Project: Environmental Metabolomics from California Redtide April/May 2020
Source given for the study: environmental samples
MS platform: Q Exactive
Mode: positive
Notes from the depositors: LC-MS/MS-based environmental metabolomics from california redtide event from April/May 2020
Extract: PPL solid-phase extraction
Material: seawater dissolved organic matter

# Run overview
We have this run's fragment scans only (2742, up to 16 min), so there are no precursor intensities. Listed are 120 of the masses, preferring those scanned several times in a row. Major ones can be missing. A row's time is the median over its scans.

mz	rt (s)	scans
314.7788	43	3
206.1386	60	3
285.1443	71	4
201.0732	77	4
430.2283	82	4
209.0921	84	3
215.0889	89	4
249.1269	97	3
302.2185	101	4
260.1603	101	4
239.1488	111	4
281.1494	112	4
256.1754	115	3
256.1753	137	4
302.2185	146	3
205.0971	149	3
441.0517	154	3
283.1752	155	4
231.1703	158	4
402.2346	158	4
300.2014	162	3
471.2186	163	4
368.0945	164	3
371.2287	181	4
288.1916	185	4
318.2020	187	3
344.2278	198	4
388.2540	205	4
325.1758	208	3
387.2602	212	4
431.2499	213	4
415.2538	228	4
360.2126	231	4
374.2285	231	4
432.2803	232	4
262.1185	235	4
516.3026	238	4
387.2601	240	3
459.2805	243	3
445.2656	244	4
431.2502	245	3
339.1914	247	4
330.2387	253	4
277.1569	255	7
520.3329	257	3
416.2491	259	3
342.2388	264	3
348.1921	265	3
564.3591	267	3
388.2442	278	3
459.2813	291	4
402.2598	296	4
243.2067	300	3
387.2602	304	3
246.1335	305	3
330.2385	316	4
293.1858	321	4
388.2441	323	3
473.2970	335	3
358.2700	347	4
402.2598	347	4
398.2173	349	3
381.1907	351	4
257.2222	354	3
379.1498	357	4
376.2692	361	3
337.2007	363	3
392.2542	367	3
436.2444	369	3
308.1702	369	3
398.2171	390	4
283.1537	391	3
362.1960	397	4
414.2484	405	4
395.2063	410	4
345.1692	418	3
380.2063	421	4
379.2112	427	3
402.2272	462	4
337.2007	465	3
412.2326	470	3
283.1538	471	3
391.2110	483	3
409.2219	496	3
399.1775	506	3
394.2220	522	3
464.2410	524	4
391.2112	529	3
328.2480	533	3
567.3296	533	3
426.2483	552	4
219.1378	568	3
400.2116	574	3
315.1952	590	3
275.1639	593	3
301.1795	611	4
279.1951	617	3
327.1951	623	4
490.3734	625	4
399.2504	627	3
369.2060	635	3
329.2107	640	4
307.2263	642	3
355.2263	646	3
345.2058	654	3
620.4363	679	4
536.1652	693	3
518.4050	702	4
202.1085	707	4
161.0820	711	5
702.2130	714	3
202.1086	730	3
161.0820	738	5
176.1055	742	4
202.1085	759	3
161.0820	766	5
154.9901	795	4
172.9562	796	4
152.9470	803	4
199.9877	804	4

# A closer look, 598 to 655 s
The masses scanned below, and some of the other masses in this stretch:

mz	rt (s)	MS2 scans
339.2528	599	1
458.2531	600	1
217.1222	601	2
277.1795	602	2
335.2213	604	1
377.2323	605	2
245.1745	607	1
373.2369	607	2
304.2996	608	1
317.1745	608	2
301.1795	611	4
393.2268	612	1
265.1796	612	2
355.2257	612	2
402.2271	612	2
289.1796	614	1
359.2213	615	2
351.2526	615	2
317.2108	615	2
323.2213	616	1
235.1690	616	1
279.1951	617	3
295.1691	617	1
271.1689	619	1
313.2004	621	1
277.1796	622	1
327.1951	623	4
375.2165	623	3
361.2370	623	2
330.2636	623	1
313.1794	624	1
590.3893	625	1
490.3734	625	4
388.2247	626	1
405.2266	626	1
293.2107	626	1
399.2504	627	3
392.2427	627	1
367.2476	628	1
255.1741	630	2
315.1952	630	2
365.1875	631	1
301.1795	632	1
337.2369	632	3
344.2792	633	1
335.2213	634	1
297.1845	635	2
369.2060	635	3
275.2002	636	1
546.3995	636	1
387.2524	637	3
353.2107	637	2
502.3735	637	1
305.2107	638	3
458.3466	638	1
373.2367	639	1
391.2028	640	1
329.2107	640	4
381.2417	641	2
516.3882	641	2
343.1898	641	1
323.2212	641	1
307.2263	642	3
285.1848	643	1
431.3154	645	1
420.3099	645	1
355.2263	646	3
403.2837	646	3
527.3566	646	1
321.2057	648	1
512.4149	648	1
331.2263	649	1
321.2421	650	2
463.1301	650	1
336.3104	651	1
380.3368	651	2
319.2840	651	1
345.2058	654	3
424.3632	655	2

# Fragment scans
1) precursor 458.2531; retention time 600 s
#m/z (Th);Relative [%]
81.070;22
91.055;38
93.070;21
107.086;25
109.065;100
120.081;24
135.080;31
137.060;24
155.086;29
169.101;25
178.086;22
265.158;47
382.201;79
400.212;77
Best ion formula, uncertain: C26H36NO6+. Estimated probability 0.82.
Peak formulas, by exact mass: 81.070 C6H9+ | 91.055 C7H7+ | 93.070 C7H9+ | 107.086 C8H11+ | 109.065 C7H9O+ | 120.081 C8H10N+ | 137.060 C8H9O2+ | 155.086 C12H11+ | 169.101 C13H13+ | 178.086 C10H12NO2+ | 265.158 C19H21O+ | 382.201 C23H28NO4+ | 400.212 C23H30NO5+

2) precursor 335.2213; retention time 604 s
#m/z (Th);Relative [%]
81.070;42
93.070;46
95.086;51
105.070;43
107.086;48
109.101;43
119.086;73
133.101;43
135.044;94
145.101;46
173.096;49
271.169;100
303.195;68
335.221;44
Ion formula C20H31O4+; adduct and structure open. Estimated probability 1.00.
Peak formulas, by exact mass: 81.070 C6H9+ | 93.070 C7H9+ | 95.086 C7H11+ | 105.070 C8H9+ | 107.086 C8H11+ | 109.101 C8H13+ | 119.086 C9H11+ | 135.044 C8H7O2+ | 173.096 C12H13O+ | 271.169 C18H23O2+ | 303.195 C19H27O3+ | 335.221 C20H31O4+ precursor

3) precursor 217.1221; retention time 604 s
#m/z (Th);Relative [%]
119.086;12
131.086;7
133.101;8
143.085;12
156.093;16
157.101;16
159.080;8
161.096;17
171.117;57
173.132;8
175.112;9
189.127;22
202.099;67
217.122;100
Ion formula C14H17O2+; adduct and structure open. Estimated probability 1.00.
Peak formulas, by exact mass: 119.086 C9H11+ | 143.085 C11H11+ | 156.093 C12H12+• | 157.101 C12H13+ | 159.080 C11H11O+ | 161.096 C11H13O+ | 171.117 C13H15+ | 173.132 C13H17+ | 175.112 C12H15O+ | 189.127 C13H17O+ | 202.099 C13H14O2+• | 217.122 C14H17O2+ precursor

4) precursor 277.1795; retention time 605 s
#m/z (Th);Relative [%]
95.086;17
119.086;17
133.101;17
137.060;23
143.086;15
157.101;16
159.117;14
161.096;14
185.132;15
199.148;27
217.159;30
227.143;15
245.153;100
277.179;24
Ion formula C17H25O3+; adduct and structure open. Estimated probability 1.00.
Peak formulas, by exact mass: 95.086 C7H11+ | 119.086 C9H11+ | 137.060 C8H9O2+ | 143.086 C11H11+ | 157.101 C12H13+ | 159.117 C12H15+ | 161.096 C11H13O+ | 185.132 C14H17+ | 199.148 C15H19+ | 217.159 C15H21O+ | 227.143 C16H19O+ | 245.153 C16H21O2+ | 277.179 C17H25O3+ precursor

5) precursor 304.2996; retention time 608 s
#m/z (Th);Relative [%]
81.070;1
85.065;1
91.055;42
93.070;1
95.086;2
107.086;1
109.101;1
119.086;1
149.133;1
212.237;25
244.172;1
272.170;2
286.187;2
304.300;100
Benzododecinium, CCCCCCCCCCCC[N+](C)(C)Cc1ccccc1 or a close isomer (C21H38N, [M]+). Estimated probability 0.93.
Peak formulas, by exact mass: 91.055 C7H7+ | 212.237 C14H30N+ | 304.300 C21H38N+ precursor

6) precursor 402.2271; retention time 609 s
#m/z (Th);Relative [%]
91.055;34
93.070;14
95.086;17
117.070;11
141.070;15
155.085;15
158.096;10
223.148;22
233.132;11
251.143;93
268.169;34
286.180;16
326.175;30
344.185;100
Ion formula C23H32NO5+; adduct and structure open. Estimated probability 0.95.
Peak formulas, by exact mass: 91.055 C7H7+ | 93.070 C7H9+ | 95.086 C7H11+ | 117.070 C9H9+ | 141.070 C11H9+ | 155.085 C12H11+ | 158.096 C11H12N+ | 223.148 C17H19+ | 251.143 C18H19O+ | 268.169 C18H22NO+ | 286.180 C18H24NO2+ | 326.175 C20H24NO3+ | 344.185 C20H26NO4+

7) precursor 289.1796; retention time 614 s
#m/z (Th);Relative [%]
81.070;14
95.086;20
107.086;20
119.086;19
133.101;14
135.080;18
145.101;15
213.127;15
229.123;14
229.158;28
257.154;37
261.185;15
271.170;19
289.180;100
Ion formula C18H25O3+; adduct and structure open. Estimated probability 1.00.
Peak formulas, by exact mass: 81.070 C6H9+ | 95.086 C7H11+ | 107.086 C8H11+ | 119.086 C9H11+ | 213.127 C15H17O+ | 229.123 C15H17O2+ | 229.158 C16H21O+ | 257.154 C17H21O2+ | 261.185 C17H25O2+ | 271.170 C18H23O2+ | 289.180 C18H25O3+ precursor

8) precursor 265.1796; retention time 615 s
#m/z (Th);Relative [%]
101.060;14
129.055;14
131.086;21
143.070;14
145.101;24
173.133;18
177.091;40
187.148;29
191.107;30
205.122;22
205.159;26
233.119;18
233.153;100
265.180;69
Ion formula C16H25O3+; adduct and structure open. Estimated probability 1.00.
Peak formulas, by exact mass: 101.060 C5H9O2+ | 129.055 C6H9O3+ | 143.070 C7H11O3+ | 173.133 C13H17+ | 177.091 C11H13O2+ | 187.148 C14H19+ | 191.107 C12H15O2+ | 205.122 C13H17O2+ | 205.159 C14H21O+ | 233.153 C15H21O2+ | 265.180 C16H25O3+ precursor

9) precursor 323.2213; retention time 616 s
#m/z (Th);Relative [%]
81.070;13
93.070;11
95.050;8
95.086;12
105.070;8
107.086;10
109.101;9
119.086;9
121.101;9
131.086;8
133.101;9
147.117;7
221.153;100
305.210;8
Likely formula C19H30O4 ([M+H]+, ion C19H31O4+). Estimated probability 0.83.
Peak formulas, by exact mass: 81.070 C6H9+ | 93.070 C7H9+ | 95.050 C6H7O+ | 95.086 C7H11+ | 105.070 C8H9+ | 107.086 C8H11+ | 109.101 C8H13+ | 119.086 C9H11+ | 147.117 C11H15+ | 221.153 C14H21O2+

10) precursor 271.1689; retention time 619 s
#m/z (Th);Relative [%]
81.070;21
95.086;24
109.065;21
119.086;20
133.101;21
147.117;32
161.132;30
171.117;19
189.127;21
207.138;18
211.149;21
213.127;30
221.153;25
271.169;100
Ion formula C18H23O2+; adduct and structure open. Estimated probability 1.00.
Peak formulas, by exact mass: 81.070 C6H9+ | 95.086 C7H11+ | 109.065 C7H9O+ | 119.086 C9H11+ | 147.117 C11H15+ | 161.132 C12H17+ | 171.117 C13H15+ | 189.127 C13H17O+ | 207.138 C13H19O2+ | 211.149 C16H19+ | 213.127 C15H17O+ | 221.153 C14H21O2+ | 271.169 C18H23O2+ precursor

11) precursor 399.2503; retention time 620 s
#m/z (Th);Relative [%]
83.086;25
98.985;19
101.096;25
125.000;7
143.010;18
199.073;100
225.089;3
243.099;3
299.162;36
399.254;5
Tri(butoxyethyl)phosphate, C18H39O7P, [M+H]+, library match (level 2). SMILES CCCCOCCOP(=O)(OCCOCCCC)OCCOCCCC No standard was run, so an isomer is possible.
Peak formulas, by exact mass: 83.086 C6H11+ | 98.985 H4O4P+ | 101.096 C6H13O+ (piece *CCOCCCC) | 125.000 C2H6O4P+ | 143.010 C2H8O5P+ | 199.073 C6H16O5P+ | 225.089 C8H18O5P+ | 243.099 C8H20O6P+ | 299.162 C12H28O6P+ (piece *OP(=O)(OCCOCCCC)OCCOCCCC) | 399.254 C18H40O7P+ precursor

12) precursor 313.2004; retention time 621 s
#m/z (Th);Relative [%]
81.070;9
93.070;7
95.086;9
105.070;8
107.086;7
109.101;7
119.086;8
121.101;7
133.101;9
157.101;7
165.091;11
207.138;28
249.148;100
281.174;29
Likely formula C17H28O5 ([M+H]+, ion C17H29O5+). Estimated probability 0.77.
Peak formulas, by exact mass: 81.070 C6H9+ | 93.070 C7H9+ | 95.086 C7H11+ | 105.070 C8H9+ | 107.086 C8H11+ | 109.101 C8H13+ | 119.086 C9H11+ | 157.101 C12H13+ | 165.091 C10H13O2+ | 207.138 C13H19O2+ | 249.148 C15H21O3+ | 281.174 C16H25O4+

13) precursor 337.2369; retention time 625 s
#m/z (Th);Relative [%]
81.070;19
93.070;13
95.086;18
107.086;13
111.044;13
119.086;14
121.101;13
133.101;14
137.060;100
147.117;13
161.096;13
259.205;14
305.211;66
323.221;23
Ion formula C20H33O4+; adduct and structure open. Estimated probability 1.00.
Peak formulas, by exact mass: 81.070 C6H9+ | 93.070 C7H9+ | 95.086 C7H11+ | 107.086 C8H11+ | 111.044 C6H7O2+ | 119.086 C9H11+ | 137.060 C8H9O2+ | 147.117 C11H15+ | 161.096 C11H13O+ | 259.205 C18H27O+ | 305.211 C19H29O3+ | 323.221 C19H31O4+

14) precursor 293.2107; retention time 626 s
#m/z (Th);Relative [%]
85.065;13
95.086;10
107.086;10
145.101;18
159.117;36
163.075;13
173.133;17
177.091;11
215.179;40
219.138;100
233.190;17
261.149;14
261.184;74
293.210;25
Ion formula C18H29O3+; adduct and structure open. Estimated probability 0.99.
Peak formulas, by exact mass: 85.065 C5H9O+ | 95.086 C7H11+ | 107.086 C8H11+ | 159.117 C12H15+ | 163.075 C10H11O2+ | 173.133 C13H17+ | 177.091 C11H13O2+ | 215.179 C16H23+ | 219.138 C14H19O2+ | 233.190 C16H25O+ | 261.184 C17H25O2+ | 293.210 C18H29O3+ precursor

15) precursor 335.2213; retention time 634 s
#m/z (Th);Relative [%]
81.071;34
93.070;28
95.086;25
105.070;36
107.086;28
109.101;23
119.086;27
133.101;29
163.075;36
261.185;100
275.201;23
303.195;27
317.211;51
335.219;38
Ion formula C20H31O4+; adduct and structure open. Estimated probability 1.00.
Peak formulas, by exact mass: 81.071 C6H9+ | 93.070 C7H9+ | 95.086 C7H11+ | 105.070 C8H9+ | 107.086 C8H11+ | 109.101 C8H13+ | 119.086 C9H11+ | 163.075 C10H11O2+ | 261.185 C17H25O2+ | 275.201 C18H27O2+ | 303.195 C19H27O3+ | 317.211 C20H29O3+ | 335.219 C20H31O4+ precursor

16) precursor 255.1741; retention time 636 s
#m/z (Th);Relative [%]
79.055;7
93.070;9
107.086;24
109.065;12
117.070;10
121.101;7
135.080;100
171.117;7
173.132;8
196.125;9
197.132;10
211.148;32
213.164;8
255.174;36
Ion formula C18H23O+; adduct and structure open. Estimated probability 0.99.
Peak formulas, by exact mass: 79.055 C6H7+ | 93.070 C7H9+ | 107.086 C8H11+ | 109.065 C7H9O+ | 117.070 C9H9+ | 171.117 C13H15+ | 173.132 C13H17+ | 197.132 C15H17+ | 211.148 C16H19+ | 213.164 C16H21+ | 255.174 C18H23O+ precursor

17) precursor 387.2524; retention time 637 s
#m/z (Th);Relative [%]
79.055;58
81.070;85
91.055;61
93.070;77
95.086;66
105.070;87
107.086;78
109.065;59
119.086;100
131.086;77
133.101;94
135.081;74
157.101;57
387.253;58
Ion formula C24H35O4+; adduct and structure open. Estimated probability 0.98.
Structure candidates, most likely first: 6% C#CC(C=CCCCCCCCCCCC=CC(C#C)OC(C)=O)OC(C)=O as [M+H]+ | 4% CCCCCC#CC=CC#CCCCCCC1OC(C)(OC)C(C)(OC)OC1=O as [M+H-H2O]+ | 90% none of these
Peak formulas, by exact mass: 79.055 C6H7+ | 81.070 C6H9+ | 91.055 C7H7+ | 93.070 C7H9+ | 95.086 C7H11+ | 105.070 C8H9+ | 107.086 C8H11+ | 109.065 C7H9O+ | 119.086 C9H11+ | 157.101 C12H13+ | 387.253 C24H35O4+ precursor

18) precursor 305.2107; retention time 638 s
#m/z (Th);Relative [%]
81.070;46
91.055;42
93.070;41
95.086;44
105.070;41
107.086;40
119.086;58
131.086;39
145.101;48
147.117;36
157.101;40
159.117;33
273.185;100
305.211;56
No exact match. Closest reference: FA 18:4;O ([M+H-H2O]+ 275.2006), shifted by +30.0106 (+CH2O). That gives C19H29O3+. The scaffold is a hypothesis.
Peak formulas, by exact mass: 81.070 C6H9+ | 91.055 C7H7+ | 93.070 C7H9+ | 95.086 C7H11+ | 105.070 C8H9+ | 107.086 C8H11+ | 119.086 C9H11+ | 147.117 C11H15+ | 157.101 C12H13+ | 159.117 C12H15+ | 305.211 C19H29O3+ precursor

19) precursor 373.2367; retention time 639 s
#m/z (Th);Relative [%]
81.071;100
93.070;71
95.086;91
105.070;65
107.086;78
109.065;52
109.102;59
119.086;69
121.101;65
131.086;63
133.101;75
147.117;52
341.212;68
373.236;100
Likely formula C23H32O4 ([M+H]+, ion C23H33O4+). Estimated probability 0.72.
Peak formulas, by exact mass: 81.071 C6H9+ | 93.070 C7H9+ | 95.086 C7H11+ | 105.070 C8H9+ | 107.086 C8H11+ | 109.065 C7H9O+ | 109.102 C8H13+ | 119.086 C9H11+ | 147.117 C11H15+ | 341.212 C22H29O3+ | 373.236 C23H33O4+ precursor

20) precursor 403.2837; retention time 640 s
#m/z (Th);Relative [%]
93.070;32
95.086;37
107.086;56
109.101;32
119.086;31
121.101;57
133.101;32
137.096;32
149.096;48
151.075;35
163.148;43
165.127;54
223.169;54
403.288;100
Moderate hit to terpestacin, C1=C(C)CCC=C(C)CCC(O)C(C)CCC2C(=C(C)CO)C(=O)C(=O)C2(C)C1; C25H38O4 as [M+H]+. The formula is firmer than the structure.
Peak formulas, by exact mass: 93.070 C7H9+ | 95.086 C7H11+ | 107.086 C8H11+ | 109.101 C8H13+ | 119.086 C9H11+ | 137.096 C9H13O+ | 151.075 C9H11O2+ | 403.288 C25H39O4+ precursor

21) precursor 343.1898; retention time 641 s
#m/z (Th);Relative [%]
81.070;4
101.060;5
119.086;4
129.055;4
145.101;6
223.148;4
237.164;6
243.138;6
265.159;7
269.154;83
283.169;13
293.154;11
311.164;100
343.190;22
Ion formula C21H27O4+; adduct and structure open. Estimated probability 1.00.
Peak formulas, by exact mass: 101.060 C5H9O2+ | 129.055 C6H9O3+ | 223.148 C17H19+ | 237.164 C18H21+ | 243.138 C16H19O2+ | 265.159 C19H21O+ | 269.154 C18H21O2+ | 283.169 C19H23O2+ | 293.154 C20H21O2+ | 311.164 C20H23O3+ | 343.190 C21H27O4+ precursor

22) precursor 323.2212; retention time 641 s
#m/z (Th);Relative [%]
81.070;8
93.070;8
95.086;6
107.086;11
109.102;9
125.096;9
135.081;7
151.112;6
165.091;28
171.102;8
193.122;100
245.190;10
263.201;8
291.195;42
Ion formula C19H31O4+; adduct and structure open. Estimated probability 1.00.
Peak formulas, by exact mass: 81.070 C6H9+ | 93.070 C7H9+ | 95.086 C7H11+ | 107.086 C8H11+ | 109.102 C8H13+ | 125.096 C8H13O+ | 151.112 C10H15O+ | 165.091 C10H13O2+ | 171.102 C9H15O3+ | 193.122 C12H17O2+ | 245.190 C17H25O+ | 263.201 C17H27O2+ | 291.195 C18H27O3+

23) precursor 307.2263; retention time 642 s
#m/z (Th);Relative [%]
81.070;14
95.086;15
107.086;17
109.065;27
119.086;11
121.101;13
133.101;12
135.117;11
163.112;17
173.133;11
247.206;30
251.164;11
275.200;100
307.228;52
Likely formula C19H30O3 ([M+H]+, ion C19H31O3+). Estimated probability 0.89.
Peak formulas, by exact mass: 81.070 C6H9+ | 95.086 C7H11+ | 107.086 C8H11+ | 109.065 C7H9O+ | 119.086 C9H11+ | 135.117 C10H15+ | 163.112 C11H15O+ | 173.133 C13H17+ | 247.206 C17H27O+ | 251.164 C15H23O3+ | 275.200 C18H27O2+ | 307.228 C19H31O3+ precursor

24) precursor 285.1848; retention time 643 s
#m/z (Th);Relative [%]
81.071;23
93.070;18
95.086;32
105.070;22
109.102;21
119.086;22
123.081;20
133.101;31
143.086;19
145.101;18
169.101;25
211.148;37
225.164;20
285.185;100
Ion formula C19H25O2+; adduct and structure open. Estimated probability 0.99.
Peak formulas, by exact mass: 81.071 C6H9+ | 93.070 C7H9+ | 95.086 C7H11+ | 105.070 C8H9+ | 109.102 C8H13+ | 119.086 C9H11+ | 143.086 C11H11+ | 169.101 C13H13+ | 211.148 C16H19+ | 225.164 C17H21+ | 285.185 C19H25O2+ precursor

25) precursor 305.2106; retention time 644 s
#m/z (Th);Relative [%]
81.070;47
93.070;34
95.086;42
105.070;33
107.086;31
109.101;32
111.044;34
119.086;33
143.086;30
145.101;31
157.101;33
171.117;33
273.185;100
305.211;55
Ion formula C19H29O3+; adduct and structure open. Estimated probability 1.00.
Peak formulas, by exact mass: 81.070 C6H9+ | 93.070 C7H9+ | 95.086 C7H11+ | 105.070 C8H9+ | 107.086 C8H11+ | 109.101 C8H13+ | 111.044 C6H7O2+ | 119.086 C9H11+ | 143.086 C11H11+ | 157.101 C12H13+ | 171.117 C13H15+ | 273.185 C18H25O2+ | 305.211 C19H29O3+ precursor

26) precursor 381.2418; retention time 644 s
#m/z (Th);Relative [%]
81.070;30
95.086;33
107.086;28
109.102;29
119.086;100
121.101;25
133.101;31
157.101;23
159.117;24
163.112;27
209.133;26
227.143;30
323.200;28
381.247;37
Ion formula C25H33O3+; adduct and structure open. Estimated probability 1.00.
Peak formulas, by exact mass: 81.070 C6H9+ | 95.086 C7H11+ | 107.086 C8H11+ | 109.102 C8H13+ | 119.086 C9H11+ | 157.101 C12H13+ | 159.117 C12H15+ | 163.112 C11H15O+ | 209.133 C16H17+ | 227.143 C16H19O+ | 323.200 C22H27O2+ | 381.247 C25H33O3+ precursor

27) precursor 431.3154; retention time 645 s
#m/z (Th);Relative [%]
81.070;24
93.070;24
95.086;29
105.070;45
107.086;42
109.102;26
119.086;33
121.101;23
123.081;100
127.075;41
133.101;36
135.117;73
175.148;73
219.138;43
Ion formula C27H43O4+; adduct and structure open. Estimated probability 1.00.
Peak formulas, by exact mass: 81.070 C6H9+ | 93.070 C7H9+ | 95.086 C7H11+ | 105.070 C8H9+ | 107.086 C8H11+ | 109.102 C8H13+ | 119.086 C9H11+ | 127.075 C7H11O2+ | 135.117 C10H15+ | 175.148 C13H19+ | 219.138 C14H19O2+

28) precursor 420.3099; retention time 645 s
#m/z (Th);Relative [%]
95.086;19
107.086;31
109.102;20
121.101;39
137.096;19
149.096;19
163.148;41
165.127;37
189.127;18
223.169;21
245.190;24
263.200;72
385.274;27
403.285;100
Appears at about the same time as scan 20, and together they fit one molecule, C25H38O4, as [M+H]+ there and [M+NH4]+ here. The ion is then C25H42NO4+.
Peak formulas, by exact mass: 95.086 C7H11+ | 107.086 C8H11+ | 109.102 C8H13+ | 137.096 C9H13O+ | 163.148 C12H19+ | 165.127 C11H17O+ | 189.127 C13H17O+ | 223.169 C14H23O2+ | 245.190 C17H25O+ | 263.200 C17H27O2+ | 385.274 C25H37O3+ | 403.285 C25H39O4+

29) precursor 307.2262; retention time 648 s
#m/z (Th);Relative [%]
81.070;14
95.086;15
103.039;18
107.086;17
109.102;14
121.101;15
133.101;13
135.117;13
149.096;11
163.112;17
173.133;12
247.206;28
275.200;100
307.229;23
Likely formula C19H30O3 ([M+H]+, ion C19H31O3+). Estimated probability 0.89.
Peak formulas, by exact mass: 81.070 C6H9+ | 95.086 C7H11+ | 103.039 C4H7O3+ | 107.086 C8H11+ | 109.102 C8H13+ | 135.117 C10H15+ | 163.112 C11H15O+ | 173.133 C13H17+ | 247.206 C17H27O+ | 275.200 C18H27O2+ | 307.229 C19H31O3+ precursor

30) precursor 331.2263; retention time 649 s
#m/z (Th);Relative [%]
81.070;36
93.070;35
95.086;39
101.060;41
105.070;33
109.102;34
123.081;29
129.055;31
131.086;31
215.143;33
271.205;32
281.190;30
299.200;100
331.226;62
Ion formula C21H31O3+; adduct and structure open. Estimated probability 1.00.
Peak formulas, by exact mass: 81.070 C6H9+ | 93.070 C7H9+ | 95.086 C7H11+ | 101.060 C5H9O2+ | 105.070 C8H9+ | 109.102 C8H13+ | 129.055 C6H9O3+ | 215.143 C15H19O+ | 271.205 C19H27O+ | 281.190 C20H25O+ | 299.200 C20H27O2+ | 331.226 C21H31O3+ precursor

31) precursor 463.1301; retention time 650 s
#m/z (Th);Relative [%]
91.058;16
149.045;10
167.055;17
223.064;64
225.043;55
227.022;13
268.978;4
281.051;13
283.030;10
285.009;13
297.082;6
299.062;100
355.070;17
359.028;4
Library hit: CC1CN(c2ccc(OC(F)(F)F)cc2)CC(C)N1S(=O)(=O)c1cccc2c1CC(C(=O)O)C2; C23H25F3N2O5S; [M+H-2H2O]+.
Peak formulas, by exact mass: 91.058 C4H11S+ | 281.051 C16H11NO2S+• | 283.030 C15H9NO3S+• | 297.082 C20H10FN2+ | 299.062 C16H13NO3S+• | 355.070 C19H10F3N2O2+

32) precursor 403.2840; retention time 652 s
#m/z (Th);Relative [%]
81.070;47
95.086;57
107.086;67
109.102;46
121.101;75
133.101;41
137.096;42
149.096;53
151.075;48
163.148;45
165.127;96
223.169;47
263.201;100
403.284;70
Ion formula C25H39O4+; adduct and structure open. Estimated probability 1.00.
Peak formulas, by exact mass: 81.070 C6H9+ | 95.086 C7H11+ | 107.086 C8H11+ | 109.102 C8H13+ | 137.096 C9H13O+ | 151.075 C9H11O2+ | 163.148 C12H19+ | 165.127 C11H17O+ | 223.169 C14H23O2+ | 263.201 C17H27O2+ | 403.284 C25H39O4+ precursor

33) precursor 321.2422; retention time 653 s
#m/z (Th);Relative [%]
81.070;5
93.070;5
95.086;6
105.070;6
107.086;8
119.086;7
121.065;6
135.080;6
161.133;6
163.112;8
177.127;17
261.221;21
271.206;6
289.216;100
Ion formula C20H33O3+; adduct and structure open. Estimated probability 1.00.
Peak formulas, by exact mass: 81.070 C6H9+ | 93.070 C7H9+ | 95.086 C7H11+ | 105.070 C8H9+ | 107.086 C8H11+ | 119.086 C9H11+ | 121.065 C8H9O+ | 161.133 C12H17+ | 163.112 C11H15O+ | 177.127 C12H17O+ | 261.221 C18H29O+ | 271.206 C19H27O+ | 289.216 C19H29O2+

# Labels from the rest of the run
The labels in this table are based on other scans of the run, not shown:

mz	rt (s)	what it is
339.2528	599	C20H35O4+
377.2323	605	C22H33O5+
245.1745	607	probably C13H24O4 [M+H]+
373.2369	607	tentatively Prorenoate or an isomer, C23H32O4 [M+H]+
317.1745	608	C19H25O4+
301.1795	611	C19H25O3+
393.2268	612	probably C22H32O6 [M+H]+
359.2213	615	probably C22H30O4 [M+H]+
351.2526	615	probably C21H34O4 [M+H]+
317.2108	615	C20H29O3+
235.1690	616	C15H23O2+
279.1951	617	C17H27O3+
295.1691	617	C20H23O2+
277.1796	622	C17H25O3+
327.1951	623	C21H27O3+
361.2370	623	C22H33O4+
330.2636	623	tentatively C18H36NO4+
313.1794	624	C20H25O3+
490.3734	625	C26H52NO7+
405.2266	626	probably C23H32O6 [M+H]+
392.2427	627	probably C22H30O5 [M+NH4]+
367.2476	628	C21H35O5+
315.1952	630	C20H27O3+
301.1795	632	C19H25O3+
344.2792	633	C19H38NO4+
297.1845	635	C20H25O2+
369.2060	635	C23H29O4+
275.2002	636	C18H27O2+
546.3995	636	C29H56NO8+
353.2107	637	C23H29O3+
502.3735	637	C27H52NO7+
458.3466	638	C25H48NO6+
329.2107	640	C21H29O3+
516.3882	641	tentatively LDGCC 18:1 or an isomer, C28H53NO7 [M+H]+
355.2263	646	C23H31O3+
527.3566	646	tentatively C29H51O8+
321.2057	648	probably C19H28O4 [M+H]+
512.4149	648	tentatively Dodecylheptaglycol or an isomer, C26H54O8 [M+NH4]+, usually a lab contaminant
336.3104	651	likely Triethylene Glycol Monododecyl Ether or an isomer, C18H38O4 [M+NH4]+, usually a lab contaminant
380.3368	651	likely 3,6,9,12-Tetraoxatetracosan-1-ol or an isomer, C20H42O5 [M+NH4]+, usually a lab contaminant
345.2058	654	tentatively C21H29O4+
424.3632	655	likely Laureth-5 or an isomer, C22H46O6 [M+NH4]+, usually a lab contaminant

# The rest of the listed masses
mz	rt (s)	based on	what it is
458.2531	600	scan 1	tentatively C26H36NO6+
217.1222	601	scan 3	C14H17O2+
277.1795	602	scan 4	C17H25O3+
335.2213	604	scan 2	C20H31O4+
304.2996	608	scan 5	Benzododecinium or an isomer, C21H38N [M]+, usually a lab contaminant
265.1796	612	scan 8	C16H25O3+
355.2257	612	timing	probably [M+H-H2O]+ of the molecule that gives 373.2369 (tentatively Prorenoate or an isomer)
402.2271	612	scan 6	C23H32NO5+
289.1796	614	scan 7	C18H25O3+
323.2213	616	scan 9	probably C19H30O4 [M+H]+
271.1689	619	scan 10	C18H23O2+
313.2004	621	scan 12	probably C17H28O5 [M+H]+
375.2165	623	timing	probably [M+H]+ of the molecule that gives 392.2427 (C22H30O5)
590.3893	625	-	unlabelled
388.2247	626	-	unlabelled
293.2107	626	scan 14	C18H29O3+
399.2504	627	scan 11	putatively Tri(butoxyethyl)phosphate, C18H39O7P [M+H]+, usually a lab contaminant
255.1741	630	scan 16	C18H23O+
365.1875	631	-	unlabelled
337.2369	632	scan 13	C20H33O4+
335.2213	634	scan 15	C20H31O4+
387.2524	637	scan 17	C24H35O4+
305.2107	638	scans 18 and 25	C19H29O3+
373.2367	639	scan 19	probably C23H32O4 [M+H]+
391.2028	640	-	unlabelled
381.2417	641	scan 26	C25H33O3+
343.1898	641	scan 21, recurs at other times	C21H27O4+ (perhaps background, or a peak's tail)
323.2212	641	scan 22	C19H31O4+
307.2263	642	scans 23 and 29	probably C19H30O3 [M+H]+
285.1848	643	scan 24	C19H25O2+
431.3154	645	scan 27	C27H43O4+
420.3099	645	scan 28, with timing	probably [M+NH4]+ of the molecule that gives 403.2837 (tentatively terpestacin or an isomer)
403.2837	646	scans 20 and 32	tentatively terpestacin or an isomer, C25H38O4 [M+H]+
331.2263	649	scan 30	C21H31O3+
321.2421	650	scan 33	C20H33O3+
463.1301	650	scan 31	putatively CC1CN(c2ccc(OC(F)(F)F)cc2)CC(C)N1S(=O)(=O)c1cccc2c1CC(C(=O)O)C2, C23H25F3N2O5S [M+H-2H2O]+
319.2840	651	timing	probably [M+H]+ of the molecule that gives 336.3104 (likely Triethylene Glycol Monododecyl Ether or an isomer), usually a lab contaminant

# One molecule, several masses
- At 607 s, 2 masses probably come from one molecule, tentatively Prorenoate or an isomer (C23H32O4): 373.2369 [M+H]+ and 355.2257 [M+H-H2O]+.
- At 627 s, 2 masses probably come from one molecule, C22H30O5: 392.2427 [M+NH4]+ and 375.2165 [M+H]+.
- At 646 s, 2 masses probably come from one molecule, tentatively terpestacin or an isomer (C25H38O4): 403.2837 [M+H]+ and 420.3099 [M+NH4]+.
- At 651 s, 2 masses probably come from one molecule, likely Triethylene Glycol Monododecyl Ether or an isomer (C18H38O4), usually a lab contaminant: 336.3104 [M+NH4]+ and 319.2840 [M+H]+.